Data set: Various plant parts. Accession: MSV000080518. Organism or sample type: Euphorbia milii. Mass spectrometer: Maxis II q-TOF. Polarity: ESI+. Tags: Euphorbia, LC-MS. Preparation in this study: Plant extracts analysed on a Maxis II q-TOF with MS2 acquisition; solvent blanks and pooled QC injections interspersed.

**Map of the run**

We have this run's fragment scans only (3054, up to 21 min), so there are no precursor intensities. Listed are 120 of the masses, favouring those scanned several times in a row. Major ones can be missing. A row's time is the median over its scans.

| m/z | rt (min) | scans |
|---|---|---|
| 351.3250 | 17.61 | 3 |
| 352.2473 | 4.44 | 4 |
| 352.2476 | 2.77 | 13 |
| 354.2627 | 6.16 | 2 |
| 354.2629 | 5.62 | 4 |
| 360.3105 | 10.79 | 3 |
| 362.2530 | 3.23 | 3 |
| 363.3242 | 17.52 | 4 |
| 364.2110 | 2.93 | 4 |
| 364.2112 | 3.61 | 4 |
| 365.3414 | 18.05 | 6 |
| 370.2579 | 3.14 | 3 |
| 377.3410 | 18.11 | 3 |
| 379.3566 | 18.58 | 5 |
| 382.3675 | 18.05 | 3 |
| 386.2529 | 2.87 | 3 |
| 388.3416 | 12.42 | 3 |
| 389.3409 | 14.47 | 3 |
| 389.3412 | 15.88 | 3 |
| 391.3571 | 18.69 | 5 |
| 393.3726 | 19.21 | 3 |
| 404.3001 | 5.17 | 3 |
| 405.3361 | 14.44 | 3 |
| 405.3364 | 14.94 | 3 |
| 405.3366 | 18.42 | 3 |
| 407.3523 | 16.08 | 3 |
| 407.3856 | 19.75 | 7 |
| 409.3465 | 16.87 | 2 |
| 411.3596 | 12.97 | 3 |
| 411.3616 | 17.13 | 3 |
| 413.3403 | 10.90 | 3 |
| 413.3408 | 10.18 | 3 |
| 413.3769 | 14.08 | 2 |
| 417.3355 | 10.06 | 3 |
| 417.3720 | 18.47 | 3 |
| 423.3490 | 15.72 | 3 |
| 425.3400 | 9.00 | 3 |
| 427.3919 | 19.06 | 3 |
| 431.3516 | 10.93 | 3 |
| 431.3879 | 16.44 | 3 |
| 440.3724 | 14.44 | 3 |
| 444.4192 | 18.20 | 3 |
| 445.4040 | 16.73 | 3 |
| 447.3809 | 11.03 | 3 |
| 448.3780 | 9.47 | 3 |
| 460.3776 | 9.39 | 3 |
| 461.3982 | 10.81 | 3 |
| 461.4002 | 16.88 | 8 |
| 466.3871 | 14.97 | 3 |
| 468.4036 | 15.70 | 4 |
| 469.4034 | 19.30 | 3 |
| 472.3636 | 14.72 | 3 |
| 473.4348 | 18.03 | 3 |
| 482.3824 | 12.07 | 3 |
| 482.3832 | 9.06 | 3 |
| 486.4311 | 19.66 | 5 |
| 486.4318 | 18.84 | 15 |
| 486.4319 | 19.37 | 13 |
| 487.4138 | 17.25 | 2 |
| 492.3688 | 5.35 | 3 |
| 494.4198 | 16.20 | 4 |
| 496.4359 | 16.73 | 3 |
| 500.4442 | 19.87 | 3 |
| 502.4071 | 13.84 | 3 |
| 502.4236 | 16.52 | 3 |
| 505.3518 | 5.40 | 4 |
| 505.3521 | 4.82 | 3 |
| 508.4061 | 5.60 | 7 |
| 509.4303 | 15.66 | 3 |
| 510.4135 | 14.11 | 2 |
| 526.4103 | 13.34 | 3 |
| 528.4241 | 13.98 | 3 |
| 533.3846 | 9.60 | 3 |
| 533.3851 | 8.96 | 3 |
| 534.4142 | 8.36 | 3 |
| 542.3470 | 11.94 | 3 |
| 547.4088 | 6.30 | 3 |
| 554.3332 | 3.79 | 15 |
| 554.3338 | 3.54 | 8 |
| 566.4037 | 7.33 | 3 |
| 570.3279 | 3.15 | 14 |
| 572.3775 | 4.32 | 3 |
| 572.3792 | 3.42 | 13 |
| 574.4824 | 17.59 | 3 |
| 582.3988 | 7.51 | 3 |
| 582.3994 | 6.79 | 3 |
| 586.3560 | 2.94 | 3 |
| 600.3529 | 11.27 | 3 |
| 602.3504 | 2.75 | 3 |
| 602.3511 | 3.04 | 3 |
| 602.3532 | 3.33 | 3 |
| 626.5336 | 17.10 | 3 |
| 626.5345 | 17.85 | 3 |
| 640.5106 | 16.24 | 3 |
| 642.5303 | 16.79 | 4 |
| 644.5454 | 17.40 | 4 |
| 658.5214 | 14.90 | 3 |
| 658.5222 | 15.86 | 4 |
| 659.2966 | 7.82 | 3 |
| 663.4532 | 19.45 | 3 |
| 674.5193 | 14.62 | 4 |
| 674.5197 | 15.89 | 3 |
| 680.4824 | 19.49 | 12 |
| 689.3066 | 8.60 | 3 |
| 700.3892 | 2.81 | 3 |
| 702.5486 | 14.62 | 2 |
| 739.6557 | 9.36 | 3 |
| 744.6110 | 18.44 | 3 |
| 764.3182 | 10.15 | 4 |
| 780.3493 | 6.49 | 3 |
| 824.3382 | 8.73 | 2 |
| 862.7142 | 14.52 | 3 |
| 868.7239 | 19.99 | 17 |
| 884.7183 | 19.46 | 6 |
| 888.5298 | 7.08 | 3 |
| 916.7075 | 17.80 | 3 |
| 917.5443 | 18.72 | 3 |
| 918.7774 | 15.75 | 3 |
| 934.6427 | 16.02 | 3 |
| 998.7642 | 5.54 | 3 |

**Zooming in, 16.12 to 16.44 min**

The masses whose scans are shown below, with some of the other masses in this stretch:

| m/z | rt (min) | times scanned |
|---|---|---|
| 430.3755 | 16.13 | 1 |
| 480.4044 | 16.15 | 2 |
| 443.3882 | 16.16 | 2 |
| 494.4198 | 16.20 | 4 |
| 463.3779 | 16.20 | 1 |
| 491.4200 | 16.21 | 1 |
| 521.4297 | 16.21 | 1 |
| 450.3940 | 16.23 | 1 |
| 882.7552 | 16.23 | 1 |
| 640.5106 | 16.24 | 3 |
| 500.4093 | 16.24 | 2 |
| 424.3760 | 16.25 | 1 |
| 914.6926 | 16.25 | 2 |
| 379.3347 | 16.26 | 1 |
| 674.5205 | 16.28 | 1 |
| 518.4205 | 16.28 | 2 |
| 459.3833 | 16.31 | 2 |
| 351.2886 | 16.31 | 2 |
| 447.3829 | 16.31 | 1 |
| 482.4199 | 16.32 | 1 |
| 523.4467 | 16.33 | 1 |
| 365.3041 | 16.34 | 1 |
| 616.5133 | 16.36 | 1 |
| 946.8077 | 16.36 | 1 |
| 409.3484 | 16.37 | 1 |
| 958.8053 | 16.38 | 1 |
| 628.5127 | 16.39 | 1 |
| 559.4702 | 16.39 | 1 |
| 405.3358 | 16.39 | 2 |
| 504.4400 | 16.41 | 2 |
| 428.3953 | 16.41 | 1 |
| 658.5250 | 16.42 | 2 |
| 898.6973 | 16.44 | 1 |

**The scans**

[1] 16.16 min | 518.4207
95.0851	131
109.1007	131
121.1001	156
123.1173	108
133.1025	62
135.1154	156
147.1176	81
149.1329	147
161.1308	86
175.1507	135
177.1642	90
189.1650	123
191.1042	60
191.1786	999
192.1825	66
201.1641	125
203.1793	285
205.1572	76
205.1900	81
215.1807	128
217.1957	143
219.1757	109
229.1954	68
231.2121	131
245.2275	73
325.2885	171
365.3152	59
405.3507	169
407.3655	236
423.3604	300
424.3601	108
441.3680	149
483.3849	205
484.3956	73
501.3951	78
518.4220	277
Likely formula C32H52O4 ([M+NH4]+, ion C32H56NO4+).
Assigned peaks: 95.0851 C7H11+; 109.1007 C8H13+; 123.1173 C9H15+; 135.1154 C10H15+; 147.1176 C11H15+; 177.1642 C13H21+; 189.1650 C14H21+; 191.1042 C12H15O2+; 191.1786 C14H23+; 201.1641 C15H21+; 203.1793 C15H23+; 205.1572 C14H21O+; 215.1807 C16H23+; 217.1957 C16H25+; 219.1757 C15H23O+; 229.1954 C17H25+; 231.2121 C17H27+; 245.2275 C18H29+; 325.2885 C24H37+; 405.3507 C30H45+; 407.3655 C30H47+; 423.3604 C30H47O+; 424.3601 C29H46NO+; 441.3680 C30H49O2+; 483.3849 C32H51O3+; 501.3951 C32H53O4+; 518.4220 C32H56NO4+ precursor

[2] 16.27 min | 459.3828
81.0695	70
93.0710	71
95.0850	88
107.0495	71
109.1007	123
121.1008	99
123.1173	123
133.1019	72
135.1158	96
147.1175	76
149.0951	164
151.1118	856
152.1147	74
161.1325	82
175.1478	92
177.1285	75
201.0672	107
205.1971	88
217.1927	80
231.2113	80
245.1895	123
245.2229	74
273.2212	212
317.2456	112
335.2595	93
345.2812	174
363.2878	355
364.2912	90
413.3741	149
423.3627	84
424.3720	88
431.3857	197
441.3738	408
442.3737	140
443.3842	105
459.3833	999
Ion formula C30H51O3+; adduct and structure open.
Assigned peaks: 81.0695 C6H9+; 93.0710 C7H9+; 95.0850 C7H11+; 107.0495 C7H7O+; 109.1007 C8H13+; 123.1173 C9H15+; 135.1158 C10H15+; 147.1175 C11H15+; 149.0951 C10H13O+; 151.1118 C10H15O+; 175.1478 C13H19+; 177.1285 C12H17O+; 205.1971 C15H25+; 217.1927 C16H25+; 231.2113 C17H27+; 245.1895 C17H25O+; 273.2212 C19H29O+; 317.2456 C21H33O2+; 335.2595 C21H35O3+; 345.2812 C23H37O2+; 363.2878 C23H39O3+; 413.3741 C29H49O+; 423.3627 C30H47O+; 431.3857 C29H51O2+; 441.3738 C30H49O2+; 459.3833 C30H51O3+ precursor

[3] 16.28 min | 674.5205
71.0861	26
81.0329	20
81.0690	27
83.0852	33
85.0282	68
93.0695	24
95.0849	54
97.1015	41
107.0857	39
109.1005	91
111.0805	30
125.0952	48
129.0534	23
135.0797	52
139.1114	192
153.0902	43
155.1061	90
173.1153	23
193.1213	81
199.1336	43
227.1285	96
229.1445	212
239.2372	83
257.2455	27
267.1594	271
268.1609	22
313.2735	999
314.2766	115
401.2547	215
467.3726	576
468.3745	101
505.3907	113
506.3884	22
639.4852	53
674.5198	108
Likely formula C37H68O9 ([M+NH4]+, ion C37H72NO9+).
Assigned peaks: 85.0282 C4H5O2+; 95.0849 C7H11+; 97.1015 C7H13+; 109.1005 C8H13+; 125.0952 C8H13O+; 135.0797 C9H11O+; 139.1114 C9H15O+; 153.0902 C9H13O2+; 155.1061 C9H15O2+; 193.1213 C12H17O2+; 199.1336 C11H19O3+; 227.1285 C12H19O4+; 229.1445 C12H21O4+; 239.2372 C16H31O+; 267.1594 C15H23O4+; 313.2735 C19H37O3+; 401.2547 C21H37O7+; 467.3726 C28H51O5+; 639.4852 C37H67O8+; 674.5198 C37H72NO9+ precursor

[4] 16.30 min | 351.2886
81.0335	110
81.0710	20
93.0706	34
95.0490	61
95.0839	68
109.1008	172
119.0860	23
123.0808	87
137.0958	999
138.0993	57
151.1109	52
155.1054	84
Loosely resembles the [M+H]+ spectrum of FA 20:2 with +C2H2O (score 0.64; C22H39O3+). Ranked ion formulas (unconfirmed): C22H39O3+, score 0.84. Assuming C22H39O3+: assigned product ions: 155.1054 C9H15O2+, 151.1109 C10H15O+, 137.0958 C9H13O+, 123.0808 C8H11O+, 109.1008 C8H13+, 95.0839 C7H11+, 95.0490 C6H7O+, 81.0335 C5H5O+.

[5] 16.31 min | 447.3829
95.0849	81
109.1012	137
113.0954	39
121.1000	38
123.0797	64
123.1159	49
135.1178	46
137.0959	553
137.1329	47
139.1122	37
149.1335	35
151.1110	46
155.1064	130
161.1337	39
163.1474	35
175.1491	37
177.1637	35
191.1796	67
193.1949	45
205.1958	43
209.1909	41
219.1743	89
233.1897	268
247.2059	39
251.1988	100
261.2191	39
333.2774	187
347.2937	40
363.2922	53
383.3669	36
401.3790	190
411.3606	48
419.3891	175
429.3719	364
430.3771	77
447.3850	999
Ion formula C29H51O3+; adduct and structure open.
Assigned peaks: 95.0849 C7H11+; 109.1012 C8H13+; 113.0954 C7H13O+; 123.0797 C8H11O+; 123.1159 C9H15+; 135.1178 C10H15+; 137.0959 C9H13O+; 137.1329 C10H17+; 139.1122 C9H15O+; 151.1110 C10H15O+; 155.1064 C9H15O2+; 163.1474 C12H19+; 175.1491 C13H19+; 177.1637 C13H21+; 191.1796 C14H23+; 193.1949 C14H25+; 205.1958 C15H25+; 209.1909 C14H25O+; 219.1743 C15H23O+; 233.1897 C16H25O+; 247.2059 C17H27O+; 251.1988 C16H27O2+; 261.2191 C18H29O+; 333.2774 C22H37O2+; 347.2937 C23H39O2+; 363.2922 C23H39O3+; 383.3669 C28H47+; 401.3790 C28H49O+; 411.3606 C29H47O+; 419.3891 C28H51O2+; 429.3719 C29H49O2+; 447.3850 C29H51O3+ precursor

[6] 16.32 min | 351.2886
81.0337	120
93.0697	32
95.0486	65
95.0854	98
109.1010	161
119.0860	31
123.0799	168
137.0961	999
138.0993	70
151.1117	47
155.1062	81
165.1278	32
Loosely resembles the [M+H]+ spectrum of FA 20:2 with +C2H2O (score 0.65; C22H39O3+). Ranked ion formulas (unconfirmed): C22H39O3+, score 0.76. Assuming C22H39O3+: peaks explained: 155.1062 C9H15O2+, 151.1117 C10H15O+, 137.0961 C9H13O+, 123.0799 C8H11O+, 109.1010 C8H13+, 95.0854 C7H11+, 95.0486 C6H7O+, 81.0337 C5H5O+.

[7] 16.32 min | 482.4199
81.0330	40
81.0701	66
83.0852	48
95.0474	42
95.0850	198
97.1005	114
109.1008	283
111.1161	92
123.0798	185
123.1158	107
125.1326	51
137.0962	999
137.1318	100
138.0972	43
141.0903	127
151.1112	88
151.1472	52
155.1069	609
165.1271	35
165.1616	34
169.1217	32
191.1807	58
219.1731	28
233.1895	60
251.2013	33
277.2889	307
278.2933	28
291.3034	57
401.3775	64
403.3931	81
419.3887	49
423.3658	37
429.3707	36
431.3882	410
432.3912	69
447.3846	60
Ranked ion formulas (unconfirmed): C29H56NO4+, score 0.74. Assuming C29H56NO4+: peaks explained: 447.3846 C29H51O3+, 419.3887 C28H51O2+, 403.3931 C28H51O+, 401.3775 C28H49O+, 291.3034 C21H39+, 277.2889 C20H37+, 233.1895 C16H25O+, 191.1807 C14H23+, 155.1069 C9H15O2+, 151.1472 C11H19+, 151.1112 C10H15O+, 141.0903 C8H13O2+, 137.1318 C10H17+, 137.0962 C9H13O+, 125.1326 C9H17+, 123.1158 C9H15+, 123.0798 C8H11O+, 111.1161 C8H15+, 109.1008 C8H13+, 97.1005 C7H13+, 95.0850 C7H11+, 95.0474 C6H7O+, 83.0852 C6H11+, 81.0701 C6H9+, 81.0330 C5H5O+.

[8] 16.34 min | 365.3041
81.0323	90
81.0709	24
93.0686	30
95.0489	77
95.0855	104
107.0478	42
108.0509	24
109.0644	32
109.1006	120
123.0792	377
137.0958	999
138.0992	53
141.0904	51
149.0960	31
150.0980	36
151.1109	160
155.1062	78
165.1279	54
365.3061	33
Likely formula C23H40O3 ([M+H]+, ion C23H41O3+).
Assigned peaks: 81.0323 C5H5O+; 95.0489 C6H7O+; 95.0855 C7H11+; 107.0478 C7H7O+; 109.1006 C8H13+; 123.0792 C8H11O+; 137.0958 C9H13O+; 141.0904 C8H13O2+; 151.1109 C10H15O+; 155.1062 C9H15O2+; 165.1279 C11H17O+; 365.3061 C23H41O3+ precursor
Structure candidates for C23H40O3 [M+H]+, most likely first: 4-hydroxy-6-(11-methylheptadecyl)-pyran-2-one, CCCCCCC(C)CCCCCCCCCCc1cc(O)cc(=O)o1, p=0.13; 4-hydroxy-5-methyl-6-heptadecylpyran-2-one, CCCCCCCCCCCCCCCCCc1oc(=O)cc(O)c1C, p=0.10; Plakorsin A, CCCCCCCCCCCCCCCCc1ccc(CC(=O)OC)o1, p=0.08; CCCCCc1cc(C)c(CCCCCCCCCCCCC(=O)O)o1, p=0.05; none of these, p=0.64

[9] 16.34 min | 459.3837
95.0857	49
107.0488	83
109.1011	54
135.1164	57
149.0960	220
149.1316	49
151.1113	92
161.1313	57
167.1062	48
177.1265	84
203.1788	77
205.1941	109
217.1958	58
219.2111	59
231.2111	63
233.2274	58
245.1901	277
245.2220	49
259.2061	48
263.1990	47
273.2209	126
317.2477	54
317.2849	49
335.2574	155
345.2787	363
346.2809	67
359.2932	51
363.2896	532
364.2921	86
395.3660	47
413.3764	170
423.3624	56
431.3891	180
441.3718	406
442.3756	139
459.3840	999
Ion formula C30H51O3+; adduct and structure open.
Assigned peaks: 95.0857 C7H11+; 107.0488 C7H7O+; 109.1011 C8H13+; 135.1164 C10H15+; 149.0960 C10H13O+; 151.1113 C10H15O+; 167.1062 C10H15O2+; 177.1265 C12H17O+; 203.1788 C15H23+; 205.1941 C15H25+; 217.1958 C16H25+; 219.2111 C16H27+; 231.2111 C17H27+; 233.2274 C17H29+; 245.1901 C17H25O+; 259.2061 C18H27O+; 263.1990 C17H27O2+; 273.2209 C19H29O+; 317.2477 C21H33O2+; 317.2849 C22H37O+; 335.2574 C21H35O3+; 345.2787 C23H37O2+; 359.2932 C24H39O2+; 363.2896 C23H39O3+; 395.3660 C29H47+; 413.3764 C29H49O+; 423.3624 C30H47O+; 431.3891 C29H51O2+; 441.3718 C30H49O2+; 459.3840 C30H51O3+ precursor

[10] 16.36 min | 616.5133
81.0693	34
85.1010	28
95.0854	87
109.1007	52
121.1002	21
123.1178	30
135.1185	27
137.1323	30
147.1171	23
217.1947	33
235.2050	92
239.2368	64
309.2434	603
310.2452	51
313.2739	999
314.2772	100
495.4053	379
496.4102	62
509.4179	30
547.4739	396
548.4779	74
Best ion formula, uncertain: C35H70NO7+.
Assigned peaks: 95.0854 C7H11+; 109.1007 C8H13+; 235.2050 C16H27O+; 239.2368 C16H31O+; 309.2434 C19H33O3+; 313.2739 C19H37O3+

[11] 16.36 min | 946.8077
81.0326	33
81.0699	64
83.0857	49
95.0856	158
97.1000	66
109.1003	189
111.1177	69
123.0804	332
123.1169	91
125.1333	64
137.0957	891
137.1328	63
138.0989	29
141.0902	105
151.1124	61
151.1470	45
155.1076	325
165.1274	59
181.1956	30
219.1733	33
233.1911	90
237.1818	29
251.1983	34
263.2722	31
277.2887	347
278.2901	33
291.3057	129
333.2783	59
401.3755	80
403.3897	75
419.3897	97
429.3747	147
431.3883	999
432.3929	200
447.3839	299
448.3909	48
Small ions: 137.1328 C10H17+, 125.1333 C9H17+, 111.1177 C8H15+, 97.1000 C7H13+.

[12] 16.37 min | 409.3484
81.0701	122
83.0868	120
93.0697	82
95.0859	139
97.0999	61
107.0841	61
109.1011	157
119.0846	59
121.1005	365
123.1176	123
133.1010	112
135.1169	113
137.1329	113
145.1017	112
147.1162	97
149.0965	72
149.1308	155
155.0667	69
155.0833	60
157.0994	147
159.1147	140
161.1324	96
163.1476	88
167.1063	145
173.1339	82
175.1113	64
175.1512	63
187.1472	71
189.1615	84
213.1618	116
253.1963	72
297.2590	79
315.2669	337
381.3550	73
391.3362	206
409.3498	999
Best ion formula, uncertain: C29H45O+.
Assigned peaks: 81.0701 C6H9+; 83.0868 C6H11+; 93.0697 C7H9+; 95.0859 C7H11+; 97.0999 C7H13+; 107.0841 C8H11+; 109.1011 C8H13+; 119.0846 C9H11+; 123.1176 C9H15+; 135.1169 C10H15+; 137.1329 C10H17+; 145.1017 C11H13+; 147.1162 C11H15+; 149.0965 C10H13O+; 155.0833 C12H11+; 157.0994 C12H13+; 159.1147 C12H15+; 163.1476 C12H19+; 173.1339 C13H17+; 175.1113 C12H15O+; 187.1472 C14H19+; 189.1615 C14H21+; 213.1618 C16H21+; 253.1963 C19H25+; 297.2590 C22H33+; 315.2669 C22H35O+; 381.3550 C28H45+; 391.3362 C29H43+; 409.3498 C29H45O+ precursor

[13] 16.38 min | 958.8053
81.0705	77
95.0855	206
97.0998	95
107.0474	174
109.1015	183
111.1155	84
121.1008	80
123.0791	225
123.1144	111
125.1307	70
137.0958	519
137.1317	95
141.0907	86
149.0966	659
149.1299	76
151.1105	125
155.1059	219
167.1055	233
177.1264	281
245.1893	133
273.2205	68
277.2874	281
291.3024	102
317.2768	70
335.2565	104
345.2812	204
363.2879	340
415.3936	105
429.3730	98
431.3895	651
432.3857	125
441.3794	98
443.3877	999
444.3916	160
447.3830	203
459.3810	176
Small ions: 125.1307 C9H17+, 111.1155 C8H15+, 109.1015 C8H13+, 97.0998 C7H13+, 81.0705 C6H9+.

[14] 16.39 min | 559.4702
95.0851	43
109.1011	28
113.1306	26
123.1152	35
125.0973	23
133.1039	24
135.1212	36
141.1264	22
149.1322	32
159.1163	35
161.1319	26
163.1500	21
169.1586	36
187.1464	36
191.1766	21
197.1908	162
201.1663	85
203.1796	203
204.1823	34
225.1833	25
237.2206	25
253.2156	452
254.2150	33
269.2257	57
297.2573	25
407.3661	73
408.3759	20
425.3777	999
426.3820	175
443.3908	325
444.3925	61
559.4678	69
Best ion formula, uncertain: C36H63O4+.
Assigned peaks: 95.0851 C7H11+; 197.1908 C13H25O+; 203.1796 C15H23+; 253.2156 C16H29O2+; 269.2257 C20H29+; 425.3777 C30H49O+; 443.3908 C30H51O2+; 559.4678 C36H63O4+ precursor

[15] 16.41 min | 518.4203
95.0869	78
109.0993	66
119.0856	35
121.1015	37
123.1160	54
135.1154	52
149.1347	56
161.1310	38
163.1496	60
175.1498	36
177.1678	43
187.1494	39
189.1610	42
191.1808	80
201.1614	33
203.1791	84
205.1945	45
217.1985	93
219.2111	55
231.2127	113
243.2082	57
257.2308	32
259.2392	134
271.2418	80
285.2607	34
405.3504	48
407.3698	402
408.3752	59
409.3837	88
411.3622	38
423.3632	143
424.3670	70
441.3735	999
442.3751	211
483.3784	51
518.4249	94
Likely formula C32H52O4 ([M+NH4]+, ion C32H56NO4+).
Assigned peaks: 95.0869 C7H11+; 109.0993 C8H13+; 123.1160 C9H15+; 135.1154 C10H15+; 163.1496 C12H19+; 191.1808 C14H23+; 203.1791 C15H23+; 205.1945 C15H25+; 219.2111 C16H27+; 231.2127 C17H27+; 243.2082 C18H27+; 259.2392 C19H31+; 271.2418 C20H31+; 405.3504 C30H45+; 407.3698 C30H47+; 409.3837 C30H49+; 423.3632 C30H47O+; 441.3735 C30H49O2+; 483.3784 C32H51O3+; 518.4249 C32H56NO4+ precursor

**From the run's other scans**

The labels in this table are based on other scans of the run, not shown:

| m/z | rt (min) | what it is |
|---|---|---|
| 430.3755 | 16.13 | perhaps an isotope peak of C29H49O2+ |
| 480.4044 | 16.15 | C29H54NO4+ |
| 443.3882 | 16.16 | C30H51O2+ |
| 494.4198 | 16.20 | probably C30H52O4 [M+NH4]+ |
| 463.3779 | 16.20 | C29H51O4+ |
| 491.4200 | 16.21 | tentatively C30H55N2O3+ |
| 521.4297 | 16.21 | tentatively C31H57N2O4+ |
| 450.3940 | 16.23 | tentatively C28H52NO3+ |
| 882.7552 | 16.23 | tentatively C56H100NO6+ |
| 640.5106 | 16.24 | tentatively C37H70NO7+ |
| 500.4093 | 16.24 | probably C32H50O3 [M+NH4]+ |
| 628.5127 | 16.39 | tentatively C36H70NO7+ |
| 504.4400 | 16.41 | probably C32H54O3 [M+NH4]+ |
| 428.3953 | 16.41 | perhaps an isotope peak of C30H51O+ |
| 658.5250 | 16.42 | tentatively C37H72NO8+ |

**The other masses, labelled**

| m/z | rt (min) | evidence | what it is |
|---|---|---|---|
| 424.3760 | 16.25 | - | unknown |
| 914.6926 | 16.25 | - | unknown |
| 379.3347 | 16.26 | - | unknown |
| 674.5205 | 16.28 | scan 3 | probably C37H68O9 [M+NH4]+ |
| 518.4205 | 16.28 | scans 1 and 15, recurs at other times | probably C32H52O4 [M+NH4]+ (perhaps background, or a peak's tail) |
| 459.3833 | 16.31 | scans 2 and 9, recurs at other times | C30H51O3+ (perhaps background, or a peak's tail) |
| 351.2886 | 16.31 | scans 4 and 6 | unknown |
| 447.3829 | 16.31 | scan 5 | C29H51O3+ |
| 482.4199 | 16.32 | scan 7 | unknown |
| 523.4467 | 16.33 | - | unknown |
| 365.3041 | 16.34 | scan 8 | probably C23H40O3 [M+H]+ |
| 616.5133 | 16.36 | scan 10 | tentatively C35H70NO7+ |
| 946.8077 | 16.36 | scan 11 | unknown |
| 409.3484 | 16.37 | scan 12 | tentatively C29H45O+ |
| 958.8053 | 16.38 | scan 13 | unknown |
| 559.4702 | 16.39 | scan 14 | tentatively C36H63O4+ |
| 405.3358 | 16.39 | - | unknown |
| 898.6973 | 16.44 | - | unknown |